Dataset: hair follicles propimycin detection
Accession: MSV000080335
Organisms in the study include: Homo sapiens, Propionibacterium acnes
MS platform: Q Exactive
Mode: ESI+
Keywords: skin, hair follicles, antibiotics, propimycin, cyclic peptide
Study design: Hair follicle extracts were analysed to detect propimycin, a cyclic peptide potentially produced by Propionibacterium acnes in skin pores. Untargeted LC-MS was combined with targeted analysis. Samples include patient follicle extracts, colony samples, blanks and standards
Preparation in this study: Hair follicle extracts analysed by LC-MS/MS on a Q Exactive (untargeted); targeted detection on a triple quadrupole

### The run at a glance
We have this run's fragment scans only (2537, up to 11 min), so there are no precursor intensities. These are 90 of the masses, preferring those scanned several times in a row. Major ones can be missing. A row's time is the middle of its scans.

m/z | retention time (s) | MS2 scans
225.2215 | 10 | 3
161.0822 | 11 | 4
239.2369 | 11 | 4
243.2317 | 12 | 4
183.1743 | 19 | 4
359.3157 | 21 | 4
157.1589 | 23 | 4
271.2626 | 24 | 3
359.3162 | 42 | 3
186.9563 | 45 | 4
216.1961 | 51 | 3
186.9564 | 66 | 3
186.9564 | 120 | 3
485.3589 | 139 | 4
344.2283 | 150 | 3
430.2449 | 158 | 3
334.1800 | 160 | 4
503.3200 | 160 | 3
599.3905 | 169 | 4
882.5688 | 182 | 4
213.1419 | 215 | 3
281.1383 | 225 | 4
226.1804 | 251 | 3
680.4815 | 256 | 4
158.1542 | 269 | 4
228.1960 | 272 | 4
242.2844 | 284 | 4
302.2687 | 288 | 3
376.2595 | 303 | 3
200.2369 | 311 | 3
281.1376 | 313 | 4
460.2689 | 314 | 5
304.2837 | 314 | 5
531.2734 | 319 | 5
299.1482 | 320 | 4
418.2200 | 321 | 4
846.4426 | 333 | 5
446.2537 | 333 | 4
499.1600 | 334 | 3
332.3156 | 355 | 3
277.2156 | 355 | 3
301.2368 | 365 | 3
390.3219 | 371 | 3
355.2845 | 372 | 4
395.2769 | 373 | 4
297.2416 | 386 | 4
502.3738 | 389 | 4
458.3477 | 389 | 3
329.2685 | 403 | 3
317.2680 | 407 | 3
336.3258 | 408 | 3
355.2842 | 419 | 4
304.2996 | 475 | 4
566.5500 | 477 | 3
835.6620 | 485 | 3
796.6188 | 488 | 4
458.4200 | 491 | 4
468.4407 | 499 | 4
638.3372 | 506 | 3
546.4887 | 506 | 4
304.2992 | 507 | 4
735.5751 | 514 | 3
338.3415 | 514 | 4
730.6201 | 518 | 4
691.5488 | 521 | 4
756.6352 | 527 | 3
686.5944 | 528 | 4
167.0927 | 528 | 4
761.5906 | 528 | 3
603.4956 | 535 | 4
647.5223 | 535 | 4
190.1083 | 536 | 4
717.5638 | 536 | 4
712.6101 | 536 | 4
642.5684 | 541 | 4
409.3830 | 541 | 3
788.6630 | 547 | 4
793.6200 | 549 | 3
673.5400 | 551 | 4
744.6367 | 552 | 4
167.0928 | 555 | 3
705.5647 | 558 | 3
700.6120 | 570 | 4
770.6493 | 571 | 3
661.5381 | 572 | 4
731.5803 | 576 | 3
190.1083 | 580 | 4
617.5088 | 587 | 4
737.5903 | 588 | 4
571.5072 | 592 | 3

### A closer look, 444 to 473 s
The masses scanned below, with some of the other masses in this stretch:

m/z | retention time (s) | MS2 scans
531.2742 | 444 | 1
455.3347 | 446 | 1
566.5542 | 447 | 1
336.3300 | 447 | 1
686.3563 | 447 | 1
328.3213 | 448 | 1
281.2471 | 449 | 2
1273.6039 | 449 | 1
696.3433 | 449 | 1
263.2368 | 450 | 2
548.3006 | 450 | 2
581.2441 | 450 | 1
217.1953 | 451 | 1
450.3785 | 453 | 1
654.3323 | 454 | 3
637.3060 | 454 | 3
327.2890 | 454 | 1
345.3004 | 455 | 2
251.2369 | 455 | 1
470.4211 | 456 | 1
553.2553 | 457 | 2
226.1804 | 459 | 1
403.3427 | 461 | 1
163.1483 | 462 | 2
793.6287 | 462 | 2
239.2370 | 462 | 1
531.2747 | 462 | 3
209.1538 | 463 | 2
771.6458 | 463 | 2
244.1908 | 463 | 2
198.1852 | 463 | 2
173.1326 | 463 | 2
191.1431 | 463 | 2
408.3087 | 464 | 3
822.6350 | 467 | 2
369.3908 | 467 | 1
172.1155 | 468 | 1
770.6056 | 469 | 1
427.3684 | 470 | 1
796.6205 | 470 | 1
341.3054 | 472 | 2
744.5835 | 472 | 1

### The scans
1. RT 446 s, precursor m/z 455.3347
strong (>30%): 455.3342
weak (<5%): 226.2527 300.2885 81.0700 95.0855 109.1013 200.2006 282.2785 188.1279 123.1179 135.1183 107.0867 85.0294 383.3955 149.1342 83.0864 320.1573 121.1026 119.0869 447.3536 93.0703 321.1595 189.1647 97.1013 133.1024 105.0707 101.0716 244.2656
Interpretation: Low-mass fragments fit 109.1013 C8H13+, 105.0707 C8H9+, 101.0716 C4H9N2O+, 97.1013 C7H13+, 95.0855 C7H11+, 93.0703 C7H9+, 83.0864 C6H11+, 81.0700 C6H9+.

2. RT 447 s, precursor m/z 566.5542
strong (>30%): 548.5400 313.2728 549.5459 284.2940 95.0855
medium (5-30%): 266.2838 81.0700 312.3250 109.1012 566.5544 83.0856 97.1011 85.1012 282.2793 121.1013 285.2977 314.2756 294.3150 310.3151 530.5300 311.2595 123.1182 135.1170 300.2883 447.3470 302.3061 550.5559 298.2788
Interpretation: Low-mass fragments fit 109.1012 C8H13+, 97.1011 C7H13+, 95.0855 C7H11+, 85.1012 C6H13+, 83.0856 C6H11+, 81.0700 C6H9+. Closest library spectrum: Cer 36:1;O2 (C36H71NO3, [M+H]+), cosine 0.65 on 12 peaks; too weak to name it.

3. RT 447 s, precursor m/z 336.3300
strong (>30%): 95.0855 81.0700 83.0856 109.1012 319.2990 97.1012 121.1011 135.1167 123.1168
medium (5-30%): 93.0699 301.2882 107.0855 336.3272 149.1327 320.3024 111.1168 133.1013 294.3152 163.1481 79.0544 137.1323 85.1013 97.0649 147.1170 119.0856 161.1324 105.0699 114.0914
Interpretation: Low-mass fragments fit 133.1013 C10H13+, 119.0856 C9H11+, 114.0914 C6H12NO+, 111.1168 C8H15+, 109.1012 C8H13+, 107.0855 C8H11+, 105.0699 C8H9+, 97.1012 C7H13+, 97.0649 C6H9O+, 95.0855 C7H11+, 93.0699 C7H9+, 85.1013 C6H13+, 83.0856 C6H11+, 81.0700 C6H9+, 79.0544 C6H7+.

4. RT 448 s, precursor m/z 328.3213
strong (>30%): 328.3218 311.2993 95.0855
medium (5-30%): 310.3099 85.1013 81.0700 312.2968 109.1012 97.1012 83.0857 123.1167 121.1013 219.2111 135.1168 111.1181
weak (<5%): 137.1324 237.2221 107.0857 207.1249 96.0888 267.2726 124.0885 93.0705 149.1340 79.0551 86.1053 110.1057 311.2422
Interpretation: Composition C20H42NO2+; not identified further. Confidence 1.00.
Peak assignments: 81.0700 = C6H9+; 83.0857 = C6H11+; 85.1013 = C6H13+; 95.0855 = C7H11+; 97.1012 = C7H13+; 107.0857 = C8H11+; 109.1012 = C8H13+; 137.1324 = C10H17+; 310.3099 = C20H40NO+ loss of H2O; 328.3218 = C20H42NO2+ precursor

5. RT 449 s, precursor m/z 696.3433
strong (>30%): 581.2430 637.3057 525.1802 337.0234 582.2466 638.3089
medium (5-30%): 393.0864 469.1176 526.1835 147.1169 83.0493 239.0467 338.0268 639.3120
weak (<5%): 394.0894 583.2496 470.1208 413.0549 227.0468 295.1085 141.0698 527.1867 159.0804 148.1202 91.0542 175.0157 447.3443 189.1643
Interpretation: Low-mass fragments fit 147.1169 C11H15+, 83.0493 C5H7O+.

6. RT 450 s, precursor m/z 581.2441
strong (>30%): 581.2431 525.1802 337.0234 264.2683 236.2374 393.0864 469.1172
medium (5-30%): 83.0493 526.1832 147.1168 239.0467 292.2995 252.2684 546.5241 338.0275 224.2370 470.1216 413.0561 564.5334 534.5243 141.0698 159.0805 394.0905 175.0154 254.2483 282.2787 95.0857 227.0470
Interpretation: Precursor loses C4H8 to 525.1802. Low-mass fragments fit 147.1168 C11H15+, 141.0698 C11H9+, 95.0857 C7H11+, 83.0493 C5H7O+.

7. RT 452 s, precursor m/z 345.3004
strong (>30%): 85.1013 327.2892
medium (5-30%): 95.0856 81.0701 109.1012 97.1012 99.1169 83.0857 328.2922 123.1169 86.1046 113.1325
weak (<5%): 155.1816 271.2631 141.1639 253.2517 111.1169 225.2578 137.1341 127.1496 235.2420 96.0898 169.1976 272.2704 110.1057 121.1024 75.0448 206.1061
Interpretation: Tentatively the lipid MG 17:0 (C20H40O4, [M+H]+). A better scan would help confirm this. Confidence 0.68.
Peak assignments: 81.0701 = C6H9+; 83.0857 = C6H11+; 85.1013 = C6H13+; 95.0856 = C7H11+; 97.1012 = C7H13+; 99.1169 = C7H15+; 109.1012 = C8H13+; 113.1325 = C8H17+; 271.2631 = C17H35O2+ loss of C3H6O2; 327.2892 = C20H39O3+ loss of H2O

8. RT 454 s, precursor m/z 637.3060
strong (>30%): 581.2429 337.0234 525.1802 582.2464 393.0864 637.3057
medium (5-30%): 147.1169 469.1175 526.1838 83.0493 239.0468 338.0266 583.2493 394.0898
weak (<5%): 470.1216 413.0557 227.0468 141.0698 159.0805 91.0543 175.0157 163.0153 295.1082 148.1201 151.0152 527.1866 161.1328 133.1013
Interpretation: Best ion formula, uncertain: C33H51O8P2+. Confidence 0.58.
Peak assignments: 83.0493 = C5H7O+; 147.1169 = C11H15+; 239.0468 = C11H12O4P+; 337.0234 = C11H15O8P2+; 393.0864 = C15H23O8P2+; 469.1175 = C21H27O8P2+; 525.1802 = C25H35O8P2+; 581.2429 = C29H43O8P2+ loss of C4H8; 637.3057 = C33H51O8P2+ precursor
Chance of each structure for C33H50O8P2 [M+H]+: CC(C)(C)c1ccc(OP2(=O)OCC3(CO2)COP(=O)(Oc2ccc(C(C)(C)C)cc2C(C)(C)C)OC3)c(C(C)(C)C)c1: 0.47; none of these: 0.53

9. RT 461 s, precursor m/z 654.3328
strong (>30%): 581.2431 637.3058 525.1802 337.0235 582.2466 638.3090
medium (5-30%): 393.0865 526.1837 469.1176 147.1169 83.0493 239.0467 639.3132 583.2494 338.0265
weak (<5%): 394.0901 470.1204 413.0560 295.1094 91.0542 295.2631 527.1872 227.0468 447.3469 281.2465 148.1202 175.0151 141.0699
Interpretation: [M+NH4]+ of C33H50O8P2; best candidate, uncertain: CC(C)(C)c1ccc(OP2(=O)OCC3(CO2)COP(=O)(Oc2ccc(C(C)(C)C)cc2C(C)(C)C)OC3)c(C(C)(C)C)c1. Confidence 0.63.
Peak assignments: 83.0493 = C5H7O+; 147.1169 = C11H15+; 239.0467 = C11H12O4P+; 337.0235 = C11H15O8P2+; 393.0865 = C15H23O8P2+; 469.1176 = C21H27O8P2+; 525.1802 = C25H35O8P2+; 581.2431 = C29H43O8P2+ loss of C4H11N; 637.3058 = C33H51O8P2+ loss of NH3
Chance of each structure for C33H50O8P2 [M+NH4]+: CC(C)(C)c1ccc(OP2(=O)OCC3(CO2)COP(=O)(Oc2ccc(C(C)(C)C)cc2C(C)(C)C)OC3)c(C(C)(C)C)c1: 0.63; none of these: 0.37

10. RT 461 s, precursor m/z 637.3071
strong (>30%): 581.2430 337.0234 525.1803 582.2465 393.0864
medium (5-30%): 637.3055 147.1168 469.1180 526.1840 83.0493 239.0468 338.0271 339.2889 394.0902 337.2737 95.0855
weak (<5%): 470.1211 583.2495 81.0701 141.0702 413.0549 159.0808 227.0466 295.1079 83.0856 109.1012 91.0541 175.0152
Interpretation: Elutes with scan 9, and together they fit one molecule, C33H50O8P2, as [M+NH4]+ there and [M+H]+ here. That would make the ion C33H51O8P2+.
Peak assignments: 81.0701 = C6H9+; 83.0493 = C5H7O+; 95.0855 = C7H11+; 147.1168 = C11H15+; 239.0468 = C11H12O4P+; 337.0234 = C11H15O8P2+; 337.2737 = C21H37O3+; 339.2889 = C21H39O3+; 393.0864 = C15H23O8P2+; 469.1180 = C21H27O8P2+; 525.1803 = C25H35O8P2+; 581.2430 = C29H43O8P2+ loss of C4H8; 637.3055 = C33H51O8P2+ precursor
Chance of each structure for C33H50O8P2 [M+H]+: CC(C)(C)c1ccc(OP2(=O)OCC3(CO2)COP(=O)(Oc2ccc(C(C)(C)C)cc2C(C)(C)C)OC3)c(C(C)(C)C)c1: 0.47; none of these: 0.53

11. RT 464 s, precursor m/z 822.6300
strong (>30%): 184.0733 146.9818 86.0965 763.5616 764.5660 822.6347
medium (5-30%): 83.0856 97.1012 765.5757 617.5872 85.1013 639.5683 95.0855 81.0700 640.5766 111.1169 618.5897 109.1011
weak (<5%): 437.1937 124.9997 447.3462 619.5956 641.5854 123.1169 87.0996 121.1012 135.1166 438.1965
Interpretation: Low-mass fragments fit 111.1169 C8H15+, 109.1011 C8H13+, 97.1012 C7H13+, 95.0855 C7H11+, 86.0965 C5H12N+, 85.1013 C6H13+, 83.0856 C6H11+, 81.0700 C6H9+.

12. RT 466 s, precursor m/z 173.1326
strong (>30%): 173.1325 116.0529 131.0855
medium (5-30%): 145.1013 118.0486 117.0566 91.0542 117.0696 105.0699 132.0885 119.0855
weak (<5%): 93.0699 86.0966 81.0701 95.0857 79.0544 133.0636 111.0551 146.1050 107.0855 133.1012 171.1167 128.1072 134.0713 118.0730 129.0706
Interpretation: Composition C13H17+; not identified further. Confidence 0.98.
Peak assignments: 81.0701 = C6H9+ loss of C7H8; 91.0542 = C7H7+ loss of C6H10; 93.0699 = C7H9+ loss of C6H8; 95.0857 = C7H11+ loss of C6H6; 105.0699 = C8H9+ loss of C5H8; 117.0696 = C9H9+ loss of C4H8; 119.0855 = C9H11+ loss of C4H6; 131.0855 = C10H11+ loss of C3H6; 145.1013 = C11H13+ loss of C2H4; 173.1325 = C13H17+ precursor

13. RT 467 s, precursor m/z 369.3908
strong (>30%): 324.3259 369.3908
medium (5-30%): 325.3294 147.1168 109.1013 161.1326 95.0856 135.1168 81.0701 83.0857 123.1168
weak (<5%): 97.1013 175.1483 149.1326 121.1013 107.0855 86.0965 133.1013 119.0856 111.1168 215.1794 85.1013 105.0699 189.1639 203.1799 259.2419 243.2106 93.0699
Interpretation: Low-mass fragments fit 161.1326 C12H17+, 147.1168 C11H15+, 109.1013 C8H13+, 95.0856 C7H11+, 83.0857 C6H11+, 81.0701 C6H9+.

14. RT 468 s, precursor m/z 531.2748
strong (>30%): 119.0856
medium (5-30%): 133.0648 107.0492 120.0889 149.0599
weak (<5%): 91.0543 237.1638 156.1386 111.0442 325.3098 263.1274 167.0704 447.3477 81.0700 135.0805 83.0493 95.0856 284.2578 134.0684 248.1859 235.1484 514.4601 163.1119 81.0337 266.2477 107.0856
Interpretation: Low-mass fragments fit 119.0856 C9H11+. Candidate ion formulas, none certain: C21H43N2O13+ 0.12.

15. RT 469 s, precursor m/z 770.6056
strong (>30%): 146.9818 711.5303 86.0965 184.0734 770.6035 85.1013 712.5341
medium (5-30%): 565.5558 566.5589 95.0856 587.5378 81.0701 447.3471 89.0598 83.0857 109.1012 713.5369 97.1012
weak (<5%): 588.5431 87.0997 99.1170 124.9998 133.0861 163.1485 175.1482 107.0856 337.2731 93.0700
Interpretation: Tentatively the lipid PC O-34:0 (C42H86NO7P, [M+Na]+). Another ion of the same compound would help confirm this. Confidence 0.65.
Peak assignments: 81.0701 = C6H9+; 83.0857 = C6H11+; 85.1013 = C6H13+; 86.0965 = C5H12N+; 95.0856 = C7H11+; 97.1012 = C7H13+; 99.1170 = C7H15+; 109.1012 = C8H13+; 146.9818 = C2H5NaO4P+; 565.5558 = C37H73O3+; 711.5303 = C39H77NaO7P+ loss of C3H9N; 770.6035 = C42H86NNaO7P+ precursor

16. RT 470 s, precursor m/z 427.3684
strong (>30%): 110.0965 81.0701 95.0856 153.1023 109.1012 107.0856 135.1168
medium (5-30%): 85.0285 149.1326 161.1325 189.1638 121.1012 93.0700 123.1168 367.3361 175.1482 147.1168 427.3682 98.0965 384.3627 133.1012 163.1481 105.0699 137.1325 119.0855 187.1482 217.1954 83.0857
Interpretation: Precursor loses HNCO to 384.3627. Candidate ion formulas, none certain: C28H47N2O+ 0.52. The first would be C28H46N2O as [M+H]+. Assuming C28H47N2O+: assigned ions: 384.3627 C27H46N+, 367.3361 C27H43+, 217.1954 C16H25+, 189.1638 C14H21+, 187.1482 C14H19+, 175.1482 C13H19+, 163.1481 C12H19+, 161.1325 C12H17+, 153.1023 C8H13N2O+, 149.1326 C11H17+, 147.1168 C11H15+, 137.1325 C10H17+, 133.1012 C10H13+, 119.0855 C9H11+, 110.0965 C7H12N+, 109.1012 C8H13+, 107.0856 C8H11+, 105.0699 C8H9+, 98.0965 C6H12N+, 95.0856 C7H11+, 93.0700 C7H9+, 83.0857 C6H11+, 81.0701 C6H9+.

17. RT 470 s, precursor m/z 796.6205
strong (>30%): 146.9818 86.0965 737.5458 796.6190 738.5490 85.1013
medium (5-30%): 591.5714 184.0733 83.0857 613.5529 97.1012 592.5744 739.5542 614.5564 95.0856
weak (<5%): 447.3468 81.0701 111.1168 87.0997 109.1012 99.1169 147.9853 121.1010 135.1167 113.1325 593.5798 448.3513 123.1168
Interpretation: Ion C44H88NNaO7P+, likely [M+Na]+ of C44H88NO7P; structure open. Confidence 0.85.
Peak assignments: 81.0701 = C6H9+; 83.0857 = C6H11+; 85.1013 = C6H13+; 86.0965 = C5H12N+; 95.0856 = C7H11+; 97.1012 = C7H13+; 111.1168 = C8H15+; 146.9818 = C2H5NaO4P+; 737.5458 = C41H79NaO7P+ loss of C3H9N; 796.6190 = C44H88NNaO7P+ precursor

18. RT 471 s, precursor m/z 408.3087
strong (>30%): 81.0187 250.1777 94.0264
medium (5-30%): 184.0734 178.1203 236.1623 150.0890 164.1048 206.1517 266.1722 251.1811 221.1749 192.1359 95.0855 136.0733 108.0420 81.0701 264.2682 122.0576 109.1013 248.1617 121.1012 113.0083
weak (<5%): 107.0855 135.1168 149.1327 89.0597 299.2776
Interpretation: Low-mass fragments fit 109.1013 C8H13+, 95.0855 C7H11+, 81.0701 C6H9+.

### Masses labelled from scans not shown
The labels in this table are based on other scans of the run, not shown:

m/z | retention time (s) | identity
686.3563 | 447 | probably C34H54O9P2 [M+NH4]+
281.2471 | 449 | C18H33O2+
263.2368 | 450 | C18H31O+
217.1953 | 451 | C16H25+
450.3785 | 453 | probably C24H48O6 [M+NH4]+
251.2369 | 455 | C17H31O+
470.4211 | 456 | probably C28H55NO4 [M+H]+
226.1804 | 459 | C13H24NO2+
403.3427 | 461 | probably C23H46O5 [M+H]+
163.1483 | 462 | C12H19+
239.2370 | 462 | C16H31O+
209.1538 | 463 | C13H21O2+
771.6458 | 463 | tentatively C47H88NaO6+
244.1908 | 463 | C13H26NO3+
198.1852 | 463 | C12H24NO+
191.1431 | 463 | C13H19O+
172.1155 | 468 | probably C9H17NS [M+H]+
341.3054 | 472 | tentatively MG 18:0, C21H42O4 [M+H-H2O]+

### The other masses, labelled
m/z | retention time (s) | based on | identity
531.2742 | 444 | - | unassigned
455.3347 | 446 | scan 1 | unassigned
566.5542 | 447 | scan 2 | unassigned
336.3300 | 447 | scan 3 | unassigned
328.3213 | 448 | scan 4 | C20H42NO2+
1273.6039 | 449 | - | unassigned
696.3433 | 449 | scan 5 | unassigned
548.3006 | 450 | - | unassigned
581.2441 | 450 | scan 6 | unassigned
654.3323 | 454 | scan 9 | tentatively CC(C)(C)c1ccc(OP2(=O)OCC3(CO2)COP(=O)(Oc2ccc(C(C)(C)C)cc2C(C)(C)C)OC3)c(C(C)(C)C)c1, C33H50O8P2 [M+NH4]+, usually a lab contaminant
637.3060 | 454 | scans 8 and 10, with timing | probably [M+H]+ of the molecule that gives 654.3323 (C33H50O8P2), usually a lab contaminant
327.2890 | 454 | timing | probably [M+H-H2O]+ of the molecule that gives 345.3004 (tentatively MG 17:0)
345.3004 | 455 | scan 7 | tentatively MG 17:0, C20H40O4 [M+H]+
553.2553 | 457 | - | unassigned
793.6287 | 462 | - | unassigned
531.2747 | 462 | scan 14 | unassigned
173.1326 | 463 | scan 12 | C13H17+
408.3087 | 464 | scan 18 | unassigned
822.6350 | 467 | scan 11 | unassigned
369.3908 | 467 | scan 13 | unassigned
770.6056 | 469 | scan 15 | tentatively PC O-34:0, C42H86NO7P [M+Na]+
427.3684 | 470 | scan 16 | unassigned
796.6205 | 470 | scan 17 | probably C44H88NO7P [M+Na]+
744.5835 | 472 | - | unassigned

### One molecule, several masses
- At 454 s, 2 masses probably come from one molecule, tentatively CC(C)(C)c1ccc(OP2(=O)OCC3(CO2)COP(=O)(Oc2ccc(C(C)(C)C)cc2C(C)(C)C)OC3)c(C(C)(C)C)c1 (C33H50O8P2), usually a lab contaminant: 654.3323 [M+NH4]+ and 637.3060 [M+H]+.
- At 455 s, 2 masses probably come from one molecule, tentatively MG 17:0 (C20H40O4): 345.3004 [M+H]+ and 327.2890 [M+H-H2O]+.